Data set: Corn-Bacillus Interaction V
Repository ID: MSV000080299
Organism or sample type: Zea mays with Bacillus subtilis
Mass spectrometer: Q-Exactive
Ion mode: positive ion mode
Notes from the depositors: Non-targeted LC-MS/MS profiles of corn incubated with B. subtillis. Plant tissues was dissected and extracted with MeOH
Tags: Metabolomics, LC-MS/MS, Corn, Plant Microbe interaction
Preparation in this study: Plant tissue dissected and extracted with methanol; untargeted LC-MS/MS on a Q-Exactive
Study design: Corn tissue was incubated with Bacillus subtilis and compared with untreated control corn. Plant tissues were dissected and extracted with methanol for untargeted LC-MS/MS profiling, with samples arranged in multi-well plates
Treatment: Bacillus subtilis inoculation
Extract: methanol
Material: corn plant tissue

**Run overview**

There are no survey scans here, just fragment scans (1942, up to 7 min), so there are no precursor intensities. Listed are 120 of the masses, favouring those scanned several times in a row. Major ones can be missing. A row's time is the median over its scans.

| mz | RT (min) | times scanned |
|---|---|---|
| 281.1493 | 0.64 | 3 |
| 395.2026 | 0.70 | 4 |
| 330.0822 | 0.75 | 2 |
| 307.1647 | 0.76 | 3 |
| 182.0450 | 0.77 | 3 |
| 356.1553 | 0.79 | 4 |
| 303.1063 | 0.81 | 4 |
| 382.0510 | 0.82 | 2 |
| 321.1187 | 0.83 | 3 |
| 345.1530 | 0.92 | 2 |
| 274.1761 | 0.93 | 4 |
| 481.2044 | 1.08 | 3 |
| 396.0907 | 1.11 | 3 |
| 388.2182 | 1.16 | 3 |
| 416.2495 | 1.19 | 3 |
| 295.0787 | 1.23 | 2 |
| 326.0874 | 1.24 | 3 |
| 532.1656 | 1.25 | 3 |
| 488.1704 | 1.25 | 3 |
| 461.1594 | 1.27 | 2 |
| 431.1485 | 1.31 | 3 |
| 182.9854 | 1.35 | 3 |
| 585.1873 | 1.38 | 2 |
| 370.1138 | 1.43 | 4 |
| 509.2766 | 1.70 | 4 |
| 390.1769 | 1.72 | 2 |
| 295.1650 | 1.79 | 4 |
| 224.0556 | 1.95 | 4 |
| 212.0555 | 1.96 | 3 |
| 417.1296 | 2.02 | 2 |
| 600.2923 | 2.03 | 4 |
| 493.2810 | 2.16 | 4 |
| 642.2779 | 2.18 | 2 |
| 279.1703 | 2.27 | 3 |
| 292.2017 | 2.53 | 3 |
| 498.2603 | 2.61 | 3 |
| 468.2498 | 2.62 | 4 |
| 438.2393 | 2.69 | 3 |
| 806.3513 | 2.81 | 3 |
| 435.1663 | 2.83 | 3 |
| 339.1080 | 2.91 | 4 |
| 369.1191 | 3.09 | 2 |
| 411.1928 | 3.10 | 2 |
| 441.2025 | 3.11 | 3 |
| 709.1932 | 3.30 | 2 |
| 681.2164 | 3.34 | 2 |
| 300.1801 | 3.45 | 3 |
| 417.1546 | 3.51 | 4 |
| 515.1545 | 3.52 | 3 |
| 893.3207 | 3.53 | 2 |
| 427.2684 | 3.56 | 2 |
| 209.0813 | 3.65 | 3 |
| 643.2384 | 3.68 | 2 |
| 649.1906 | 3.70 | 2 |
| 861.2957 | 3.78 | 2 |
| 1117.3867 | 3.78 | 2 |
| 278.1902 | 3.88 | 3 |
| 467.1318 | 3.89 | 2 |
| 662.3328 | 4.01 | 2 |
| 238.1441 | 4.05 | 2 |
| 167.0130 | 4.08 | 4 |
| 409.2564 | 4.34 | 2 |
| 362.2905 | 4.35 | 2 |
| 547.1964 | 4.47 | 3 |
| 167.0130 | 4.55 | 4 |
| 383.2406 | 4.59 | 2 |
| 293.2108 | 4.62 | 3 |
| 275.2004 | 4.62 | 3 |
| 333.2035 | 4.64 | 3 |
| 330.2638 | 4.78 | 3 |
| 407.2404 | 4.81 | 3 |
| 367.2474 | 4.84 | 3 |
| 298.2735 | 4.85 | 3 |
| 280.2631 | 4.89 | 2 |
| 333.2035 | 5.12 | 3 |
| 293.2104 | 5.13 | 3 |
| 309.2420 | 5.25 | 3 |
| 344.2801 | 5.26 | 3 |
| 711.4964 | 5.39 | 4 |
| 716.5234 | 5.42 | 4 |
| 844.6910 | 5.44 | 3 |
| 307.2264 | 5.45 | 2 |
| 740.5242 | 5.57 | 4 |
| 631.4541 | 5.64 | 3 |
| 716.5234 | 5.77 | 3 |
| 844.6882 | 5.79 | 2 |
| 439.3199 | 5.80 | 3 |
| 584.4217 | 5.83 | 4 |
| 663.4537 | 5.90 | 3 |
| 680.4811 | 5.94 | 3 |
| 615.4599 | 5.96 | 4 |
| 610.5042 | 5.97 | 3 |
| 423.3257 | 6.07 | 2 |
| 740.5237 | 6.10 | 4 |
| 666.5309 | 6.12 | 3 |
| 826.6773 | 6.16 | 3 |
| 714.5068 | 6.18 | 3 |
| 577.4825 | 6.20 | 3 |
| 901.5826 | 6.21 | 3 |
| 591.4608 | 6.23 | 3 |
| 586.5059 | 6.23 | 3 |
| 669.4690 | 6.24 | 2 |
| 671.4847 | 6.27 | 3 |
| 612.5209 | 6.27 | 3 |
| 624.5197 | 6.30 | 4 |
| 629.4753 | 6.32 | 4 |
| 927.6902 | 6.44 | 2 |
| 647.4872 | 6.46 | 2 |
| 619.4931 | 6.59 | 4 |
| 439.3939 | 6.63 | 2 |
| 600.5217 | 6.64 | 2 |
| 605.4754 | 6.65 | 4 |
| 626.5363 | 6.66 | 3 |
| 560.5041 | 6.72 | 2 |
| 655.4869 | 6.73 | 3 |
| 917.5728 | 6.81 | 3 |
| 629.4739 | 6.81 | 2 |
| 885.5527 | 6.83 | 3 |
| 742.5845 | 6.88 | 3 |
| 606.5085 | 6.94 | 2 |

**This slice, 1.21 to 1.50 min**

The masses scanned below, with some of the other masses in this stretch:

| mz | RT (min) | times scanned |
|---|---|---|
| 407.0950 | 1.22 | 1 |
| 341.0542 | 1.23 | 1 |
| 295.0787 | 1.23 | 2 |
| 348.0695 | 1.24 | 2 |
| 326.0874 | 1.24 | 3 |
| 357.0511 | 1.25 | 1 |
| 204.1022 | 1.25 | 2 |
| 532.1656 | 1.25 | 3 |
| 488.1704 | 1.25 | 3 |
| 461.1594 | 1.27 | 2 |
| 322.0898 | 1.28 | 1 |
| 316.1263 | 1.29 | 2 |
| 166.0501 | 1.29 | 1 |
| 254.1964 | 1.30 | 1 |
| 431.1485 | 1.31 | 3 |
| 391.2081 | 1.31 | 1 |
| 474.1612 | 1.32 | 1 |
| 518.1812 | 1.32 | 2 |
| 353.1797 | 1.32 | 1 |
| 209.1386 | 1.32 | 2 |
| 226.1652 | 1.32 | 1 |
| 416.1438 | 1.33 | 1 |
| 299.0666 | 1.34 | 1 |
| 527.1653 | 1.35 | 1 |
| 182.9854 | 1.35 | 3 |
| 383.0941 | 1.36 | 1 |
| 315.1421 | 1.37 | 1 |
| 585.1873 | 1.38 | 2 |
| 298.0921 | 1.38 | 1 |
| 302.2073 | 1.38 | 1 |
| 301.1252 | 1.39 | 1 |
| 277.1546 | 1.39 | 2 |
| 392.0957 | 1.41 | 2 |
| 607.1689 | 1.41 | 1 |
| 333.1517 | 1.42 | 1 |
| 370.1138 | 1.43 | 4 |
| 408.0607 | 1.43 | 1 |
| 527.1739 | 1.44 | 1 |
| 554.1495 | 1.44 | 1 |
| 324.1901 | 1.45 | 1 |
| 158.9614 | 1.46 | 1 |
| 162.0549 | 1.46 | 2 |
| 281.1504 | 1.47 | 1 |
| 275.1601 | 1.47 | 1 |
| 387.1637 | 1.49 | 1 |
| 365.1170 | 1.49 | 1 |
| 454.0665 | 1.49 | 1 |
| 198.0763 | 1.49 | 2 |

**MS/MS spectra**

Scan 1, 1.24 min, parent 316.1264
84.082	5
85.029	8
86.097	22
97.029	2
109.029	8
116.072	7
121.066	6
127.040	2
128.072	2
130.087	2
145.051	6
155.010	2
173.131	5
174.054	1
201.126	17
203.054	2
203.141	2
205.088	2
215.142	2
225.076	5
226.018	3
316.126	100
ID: [M+Na]+ of C14H19N3O4; a weak lead is Phe-Gln, NC(=O)CCC(NC(=O)C(N)Cc1ccccc1)C(=O)O or something close to it. Confidence 0.65. Likely class: Carboxylic acids and derivatives. Another ion of the same compound would help confirm this.
Fragment ions: 84.082 C5H10N+; 85.029 C4H5O2+; 86.097 C5H12N+; 97.029 C5H5O2+; 109.029 C6H5O2+; 128.072 C6H10NO2+; 130.087 C6H12NO2+; 145.051 C9H7NO+•; 174.054 C10H8NO2+; 316.126 C14H19N3NaO4+ precursor

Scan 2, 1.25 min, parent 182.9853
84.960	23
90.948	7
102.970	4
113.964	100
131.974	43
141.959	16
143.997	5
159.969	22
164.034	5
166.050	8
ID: Reads as inorganic or metal-containing ion. Confidence 0.80.

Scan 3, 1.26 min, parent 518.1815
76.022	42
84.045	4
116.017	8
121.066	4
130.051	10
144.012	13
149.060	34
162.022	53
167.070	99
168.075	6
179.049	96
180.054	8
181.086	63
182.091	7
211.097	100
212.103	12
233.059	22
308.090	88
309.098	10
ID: Likely formula C21H31N3O10S ([M+H]+, ion C21H32N3O10S+). Confidence 0.88.
Ranked candidates for C21H31N3O10S [M+H]+: COc1cc(C(CCO)SCC(NC(=O)CCC(N)C(=O)O)C(=O)NCC(=O)O)cc(OC)c1O (in silico) (22%); not listed (78%)
Fragment ions: 76.022 C2H6NS+; 84.045 C4H6NO+; 116.017 C4H6NOS+; 121.066 C8H9O+; 144.012 C5H6NO2S+; 149.060 C9H9O2+; 162.022 C5H8NO3S+; 167.070 C9H11O3+; 181.086 C10H13O3+; 211.097 C11H15O4+; 212.103 C9H14N3O3+; 309.098 C15H17O7+

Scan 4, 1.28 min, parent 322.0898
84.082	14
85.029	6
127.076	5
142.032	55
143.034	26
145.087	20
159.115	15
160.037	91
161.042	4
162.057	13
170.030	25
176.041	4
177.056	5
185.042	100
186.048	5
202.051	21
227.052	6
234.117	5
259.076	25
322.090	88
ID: [M+Na]+ of C13H17NO7; a weak lead is anthraniloyl-O-glucose, Nc1ccccc1C(=O)OC1OC(CO)C(O)C(O)C1O or something close to it. Confidence 0.51.
Ranked candidates for C13H17NO7 [M+Na]+: anthraniloyl-O-glucose, Nc1ccccc1C(=O)OC1OC(CO)C(O)C(O)C1O (29%); O=C(Nc1ccccc1)OC1OC(CO)C(O)C(O)C1O (5%); not listed (66%)
Fragment ions: 84.082 C5H10N+; 85.029 C4H5O2+; 127.076 C7H11O2+; 145.087 C7H13O3+; 160.037 C7H7NNaO2+; 170.030 C3H8NO7+; 185.042 C6H10NaO5+; 202.051 C11H8NO3+; 227.052 C8H12NaO6+ loss of C5H5NO; 322.090 C13H17NNaO7+ precursor

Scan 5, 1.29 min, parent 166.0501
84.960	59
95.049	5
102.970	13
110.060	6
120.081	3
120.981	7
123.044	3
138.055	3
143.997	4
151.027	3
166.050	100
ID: Reads as calcium adduct ion (CaC2H12N3O3+). Confidence 0.59.

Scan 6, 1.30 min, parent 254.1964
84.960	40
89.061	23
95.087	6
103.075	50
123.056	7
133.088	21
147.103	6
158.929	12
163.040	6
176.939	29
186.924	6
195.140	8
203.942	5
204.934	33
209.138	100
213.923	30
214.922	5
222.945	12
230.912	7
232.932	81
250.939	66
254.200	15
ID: Best ion formula, uncertain: C11H28NO5+. This scan alone may not settle the call. Some main peaks are unassigned, so the spectrum may be mixed.

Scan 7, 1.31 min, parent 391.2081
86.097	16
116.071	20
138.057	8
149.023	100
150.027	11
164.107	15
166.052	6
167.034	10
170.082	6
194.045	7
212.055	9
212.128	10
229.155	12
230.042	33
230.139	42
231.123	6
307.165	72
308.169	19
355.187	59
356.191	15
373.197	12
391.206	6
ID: Likely formula C17H30N2O8 ([M+H]+, ion C17H31N2O8+). Confidence 0.84. Likely class: Carboxylic acids and derivatives. This scan alone may not settle the call.
Ranked candidates for C17H30N2O8 [M+H]+: CC(C)CC(NCC(=O)C(O)C(O)C(O)CO)C(=O)N1CCCC1C(=O)O (in silico) (12%); not listed (88%)
Fragment ions: 86.097 C5H12N+; 116.071 C5H10NO2+; 149.023 C8H5O3+; 164.107 C10H14NO+; 167.034 C8H7O4+; 170.082 C8H12NO3+; 194.045 C9H8NO4+; 212.055 C9H10NO5+; 212.128 C11H18NO3+; 229.155 C11H21N2O3+; 230.042 C9H10O7+•; 230.139 C11H20NO4+; 231.123 C11H19O5+; 307.165 C16H23N2O4+; 355.187 C17H27N2O6+ loss of 2 H2O; 373.197 C17H29N2O7+ loss of H2O; 391.206 C17H31N2O8+ precursor

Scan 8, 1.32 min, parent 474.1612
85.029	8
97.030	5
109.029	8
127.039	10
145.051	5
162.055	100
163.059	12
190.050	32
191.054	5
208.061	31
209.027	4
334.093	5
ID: Best ion formula, uncertain: C20H28NO12+. Confidence 0.66.
Fragment ions: 85.029 C4H5O2+; 109.029 C6H5O2+; 127.039 C6H7O3+; 162.055 C9H8NO2+; 190.050 C10H8NO3+; 208.061 C10H10NO4+

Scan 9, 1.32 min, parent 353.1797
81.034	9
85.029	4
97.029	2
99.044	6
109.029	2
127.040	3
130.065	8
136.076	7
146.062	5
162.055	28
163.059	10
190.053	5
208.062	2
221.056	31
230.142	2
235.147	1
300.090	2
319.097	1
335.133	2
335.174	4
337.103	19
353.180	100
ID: Small ions: 136.076 C8H10NO+, 130.065 C9H8N+, 109.029 C6H5O2+, 97.029 C5H5O2+, 85.029 C4H5O2+, 81.034 C5H5O+. Commonly read as 136.076 (tyrosine immonium), 130.065 (indole methylene), though other structures fit.

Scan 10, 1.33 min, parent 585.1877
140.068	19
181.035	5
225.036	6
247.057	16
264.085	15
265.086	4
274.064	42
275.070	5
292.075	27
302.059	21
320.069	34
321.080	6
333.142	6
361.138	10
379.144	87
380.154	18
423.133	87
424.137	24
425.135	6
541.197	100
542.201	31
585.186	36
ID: Mass differences fit CO2 to 541.197, C6H10O5 to 423.133.

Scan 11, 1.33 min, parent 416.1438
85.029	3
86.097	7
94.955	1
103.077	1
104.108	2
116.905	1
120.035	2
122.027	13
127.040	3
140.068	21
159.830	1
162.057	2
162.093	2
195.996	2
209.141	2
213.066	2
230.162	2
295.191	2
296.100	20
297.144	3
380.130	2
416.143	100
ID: Mass differences fit C8H13NO5 to 213.066. Small ions: 104.108 C5H14NO+, 86.097 C5H12N+, 85.029 C4H5O2+. Commonly read as 86.097 (leucine or isoleucine immonium), though other structures fit.

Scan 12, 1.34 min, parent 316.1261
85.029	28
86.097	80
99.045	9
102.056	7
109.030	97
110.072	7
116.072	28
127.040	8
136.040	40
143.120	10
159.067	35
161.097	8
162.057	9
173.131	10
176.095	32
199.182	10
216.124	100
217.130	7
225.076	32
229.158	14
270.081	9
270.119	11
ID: Small ions: 102.056 C4H8NO2+, 99.045 C5H7O2+, 86.097 C5H12N+, 85.029 C4H5O2+. Commonly read as 86.097 (leucine or isoleucine immonium), though other structures fit.

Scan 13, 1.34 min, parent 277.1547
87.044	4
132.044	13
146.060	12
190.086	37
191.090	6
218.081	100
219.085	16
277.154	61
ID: Likely formula C15H21N2O3 ([M]+, ion C15H21N2O3+). Confidence 0.70.
Ranked candidates for C15H21N2O3 [M]+: C[N+](C)(C)CCOC(=O)CC1C(=O)Nc2ccccc21 (in silico) (13%); not listed (87%)
Fragment ions: 87.044 C4H7O2+; 132.044 C8H6NO+; 146.060 C9H8NO+; 190.086 C11H12NO2+ loss of C4H9NO; 218.081 C12H12NO3+ loss of C3H9N; 277.154 C15H21N2O3+ precursor

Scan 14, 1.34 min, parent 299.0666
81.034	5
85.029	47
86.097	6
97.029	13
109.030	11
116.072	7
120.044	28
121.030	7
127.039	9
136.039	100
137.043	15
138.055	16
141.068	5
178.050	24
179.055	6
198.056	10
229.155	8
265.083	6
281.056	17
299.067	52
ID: Mass differences fit H2O to 281.056. Small ions: 86.097 C5H12N+, 85.029 C4H5O2+.

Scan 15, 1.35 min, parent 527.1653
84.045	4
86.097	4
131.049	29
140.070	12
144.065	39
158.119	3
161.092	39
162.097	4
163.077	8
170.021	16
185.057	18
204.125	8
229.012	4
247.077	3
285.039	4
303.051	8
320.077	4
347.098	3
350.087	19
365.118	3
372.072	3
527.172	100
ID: Small ions: 161.092 C6H13N2O3+, 144.065 C6H10NO3+, 86.097 C5H12N+, 84.045 C4H6NO+.

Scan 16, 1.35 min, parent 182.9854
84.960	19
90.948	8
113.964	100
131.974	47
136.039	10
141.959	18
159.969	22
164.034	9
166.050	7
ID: Reads as inorganic or metal-containing ion. Confidence 0.80.

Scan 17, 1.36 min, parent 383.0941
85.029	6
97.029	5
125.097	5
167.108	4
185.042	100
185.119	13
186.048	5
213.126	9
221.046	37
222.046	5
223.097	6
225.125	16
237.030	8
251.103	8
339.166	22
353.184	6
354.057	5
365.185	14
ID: Best ion formula, uncertain: C15H20NaO10+. Confidence 0.59.
Fragment ions: 85.029 C4H5O2+; 97.029 C5H5O2+; 185.042 C6H10NaO5+; 221.046 C11H9O5+; 223.097 C12H15O4+

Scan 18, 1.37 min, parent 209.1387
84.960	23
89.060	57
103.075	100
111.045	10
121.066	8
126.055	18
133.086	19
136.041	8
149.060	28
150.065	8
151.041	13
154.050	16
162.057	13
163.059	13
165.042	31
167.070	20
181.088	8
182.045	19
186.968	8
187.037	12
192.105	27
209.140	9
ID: Tentatively COCCOCCOCCOCCO (C9H20O5, [M+H]+). Some main peaks are unassigned, so the spectrum may be mixed.

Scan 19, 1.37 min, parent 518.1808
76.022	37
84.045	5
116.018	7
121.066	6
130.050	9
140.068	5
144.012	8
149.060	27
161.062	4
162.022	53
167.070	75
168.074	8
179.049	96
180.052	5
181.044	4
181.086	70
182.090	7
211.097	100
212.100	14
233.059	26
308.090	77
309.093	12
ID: Likely formula C21H31N3O10S ([M+H]+, ion C21H32N3O10S+). Confidence 0.88.
Ranked candidates for C21H31N3O10S [M+H]+: COc1cc(C(CCO)SCC(NC(=O)CCC(N)C(=O)O)C(=O)NCC(=O)O)cc(OC)c1O (in silico) (22%); not listed (78%)
Fragment ions: 76.022 C2H6NS+; 84.045 C4H6NO+; 130.050 C5H8NO3+; 144.012 C5H6NO2S+; 149.060 C9H9O2+; 162.022 C5H8NO3S+; 167.070 C9H11O3+; 181.044 C8H9N2OS+; 181.086 C10H13O3+; 211.097 C11H15O4+

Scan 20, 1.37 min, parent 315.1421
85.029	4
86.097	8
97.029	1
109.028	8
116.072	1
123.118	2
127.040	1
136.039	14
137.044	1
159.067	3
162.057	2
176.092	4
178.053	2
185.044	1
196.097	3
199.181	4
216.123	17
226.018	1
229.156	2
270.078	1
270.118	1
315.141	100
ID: Small ions: 116.072 C5H10NO2+, 97.029 C5H5O2+, 86.097 C5H12N+, 85.029 C4H5O2+. Commonly read as 86.097 (leucine or isoleucine immonium), though other structures fit.

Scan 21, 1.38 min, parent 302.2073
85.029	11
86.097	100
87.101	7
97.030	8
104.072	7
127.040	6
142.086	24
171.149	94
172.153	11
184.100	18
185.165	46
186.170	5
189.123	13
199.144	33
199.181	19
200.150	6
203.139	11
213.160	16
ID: Likely formula C14H27N3O4 ([M+H]+, ion C14H28N3O4+). This scan alone may not settle the call. Confidence 0.88.
Fragment ions: 85.029 C4H5O2+; 86.097 C5H12N+; 142.086 C7H12NO2+; 171.149 C9H19N2O+; 184.100 C12H12N2+•; 185.165 C10H21N2O+; 189.123 C8H17N2O3+; 199.144 C10H19N2O2+; 199.181 C11H23N2O+; 203.139 C9H19N2O3+ loss of C5H9NO; 213.160 C11H21N2O2+ loss of C3H7NO2

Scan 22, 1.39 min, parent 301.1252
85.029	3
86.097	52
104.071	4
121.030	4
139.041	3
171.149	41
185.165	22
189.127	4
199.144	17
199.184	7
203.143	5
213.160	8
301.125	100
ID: Small ions: 104.071 C4H10NO2+, 86.097 C5H12N+, 85.029 C4H5O2+. Commonly read as 86.097 (leucine or isoleucine immonium), though other structures fit.

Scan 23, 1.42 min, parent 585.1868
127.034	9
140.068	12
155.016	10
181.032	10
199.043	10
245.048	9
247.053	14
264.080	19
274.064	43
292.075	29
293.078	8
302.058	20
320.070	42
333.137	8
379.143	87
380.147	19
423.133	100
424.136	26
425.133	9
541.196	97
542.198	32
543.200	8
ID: Mass differences fit CO2 to 541.196, C6H10O5 to 423.133.

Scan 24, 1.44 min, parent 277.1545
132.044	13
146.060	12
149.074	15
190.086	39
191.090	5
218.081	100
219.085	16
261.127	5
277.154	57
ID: Best ion formula, uncertain: C15H21N2O3+. Confidence 0.81.
Ranked candidates for C15H21N2O3 [M]+: C[N+](C)(C)CCOC(=O)CC1C(=O)Nc2ccccc21 (in silico) (13%); not listed (87%)
Fragment ions: 132.044 C8H6NO+; 146.060 C9H8NO+; 190.086 C11H12NO2+ loss of C4H9NO; 218.081 C12H12NO3+ loss of C3H9N; 277.154 C15H21N2O3+ precursor

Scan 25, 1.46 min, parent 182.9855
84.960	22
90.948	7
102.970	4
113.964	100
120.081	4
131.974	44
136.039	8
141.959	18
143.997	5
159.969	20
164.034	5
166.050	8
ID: Reads as inorganic or metal-containing ion. Confidence 0.80.

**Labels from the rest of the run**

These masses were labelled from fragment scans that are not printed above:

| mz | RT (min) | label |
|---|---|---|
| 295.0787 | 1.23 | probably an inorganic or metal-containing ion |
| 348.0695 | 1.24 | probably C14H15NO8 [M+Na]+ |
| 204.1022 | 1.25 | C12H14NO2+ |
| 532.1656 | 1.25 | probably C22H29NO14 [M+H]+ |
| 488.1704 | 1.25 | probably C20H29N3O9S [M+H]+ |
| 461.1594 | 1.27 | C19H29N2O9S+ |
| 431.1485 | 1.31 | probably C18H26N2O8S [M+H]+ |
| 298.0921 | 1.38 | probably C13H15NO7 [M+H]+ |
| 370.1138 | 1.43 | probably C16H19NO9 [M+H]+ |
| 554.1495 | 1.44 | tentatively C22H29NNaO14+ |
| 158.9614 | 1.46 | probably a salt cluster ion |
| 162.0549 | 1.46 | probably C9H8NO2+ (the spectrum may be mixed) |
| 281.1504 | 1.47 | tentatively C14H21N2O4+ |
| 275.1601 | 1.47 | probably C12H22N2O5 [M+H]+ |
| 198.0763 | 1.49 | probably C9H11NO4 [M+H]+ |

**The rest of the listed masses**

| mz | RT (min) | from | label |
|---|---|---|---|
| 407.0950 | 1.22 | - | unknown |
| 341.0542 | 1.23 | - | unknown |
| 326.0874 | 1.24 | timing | probably [M+H]+ of the molecule that gives 348.0695 (C14H15NO8) |
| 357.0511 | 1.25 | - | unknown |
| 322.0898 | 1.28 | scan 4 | tentatively anthraniloyl-O-glucose or an isomer, C13H17NO7 [M+Na]+ |
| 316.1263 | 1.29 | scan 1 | tentatively Phe-Gln or an isomer, C14H19N3O4 [M+Na]+ |
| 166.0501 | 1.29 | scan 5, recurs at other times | probably a calcium adduct ion (perhaps background, or a peak's tail) |
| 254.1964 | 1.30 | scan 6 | tentatively C11H28NO5+ (the spectrum may be mixed) |
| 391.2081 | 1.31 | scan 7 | probably C17H30N2O8 [M+H]+ |
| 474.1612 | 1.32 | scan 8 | tentatively C20H28NO12+ |
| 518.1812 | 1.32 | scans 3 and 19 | probably C21H31N3O10S [M+H]+ |
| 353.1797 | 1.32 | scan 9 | unknown |
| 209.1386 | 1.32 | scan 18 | tentatively COCCOCCOCCOCCO, C9H20O5 [M+H]+ (the spectrum may be mixed), usually a lab contaminant |
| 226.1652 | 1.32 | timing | probably [M+NH4]+ of the molecule that gives 209.1386 (tentatively COCCOCCOCCOCCO), usually a lab contaminant |
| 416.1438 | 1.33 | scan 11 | unknown |
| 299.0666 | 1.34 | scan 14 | unknown |
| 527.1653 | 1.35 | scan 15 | unknown |
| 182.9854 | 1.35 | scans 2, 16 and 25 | probably an inorganic or metal-containing ion |
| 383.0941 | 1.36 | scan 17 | tentatively C15H20NaO10+ |
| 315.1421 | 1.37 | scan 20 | unknown |
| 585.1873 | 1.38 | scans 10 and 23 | unknown |
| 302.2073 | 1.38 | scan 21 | probably C14H27N3O4 [M+H]+ |
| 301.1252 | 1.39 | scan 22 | unknown |
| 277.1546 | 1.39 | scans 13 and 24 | probably C15H21N2O3 [M]+ |
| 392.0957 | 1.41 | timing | probably [M+Na]+ of the molecule that gives 370.1138 (C16H19NO9) |
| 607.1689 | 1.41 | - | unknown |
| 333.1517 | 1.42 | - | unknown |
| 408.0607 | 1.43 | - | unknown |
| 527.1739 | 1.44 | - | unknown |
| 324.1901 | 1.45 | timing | probably [M+Na]+ of the molecule that gives 302.2073 (C14H27N3O4) |
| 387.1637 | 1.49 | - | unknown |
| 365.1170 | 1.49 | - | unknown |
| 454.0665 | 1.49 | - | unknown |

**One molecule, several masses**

- At 1.24 min, 2 masses probably come from one molecule, C14H15NO8: 348.0695 [M+Na]+ and 326.0874 [M+H]+.
- At 1.32 min, 2 masses probably come from one molecule, tentatively COCCOCCOCCOCCO (C9H20O5), usually a lab contaminant: 209.1386 [M+H]+ and 226.1652 [M+NH4]+.
- At 1.38 min, 2 masses probably come from one molecule, C14H27N3O4: 302.2073 [M+H]+ and 324.1901 [M+Na]+.
- At 1.43 min, 2 masses probably come from one molecule, C16H19NO9: 370.1138 [M+H]+ and 392.0957 [M+Na]+.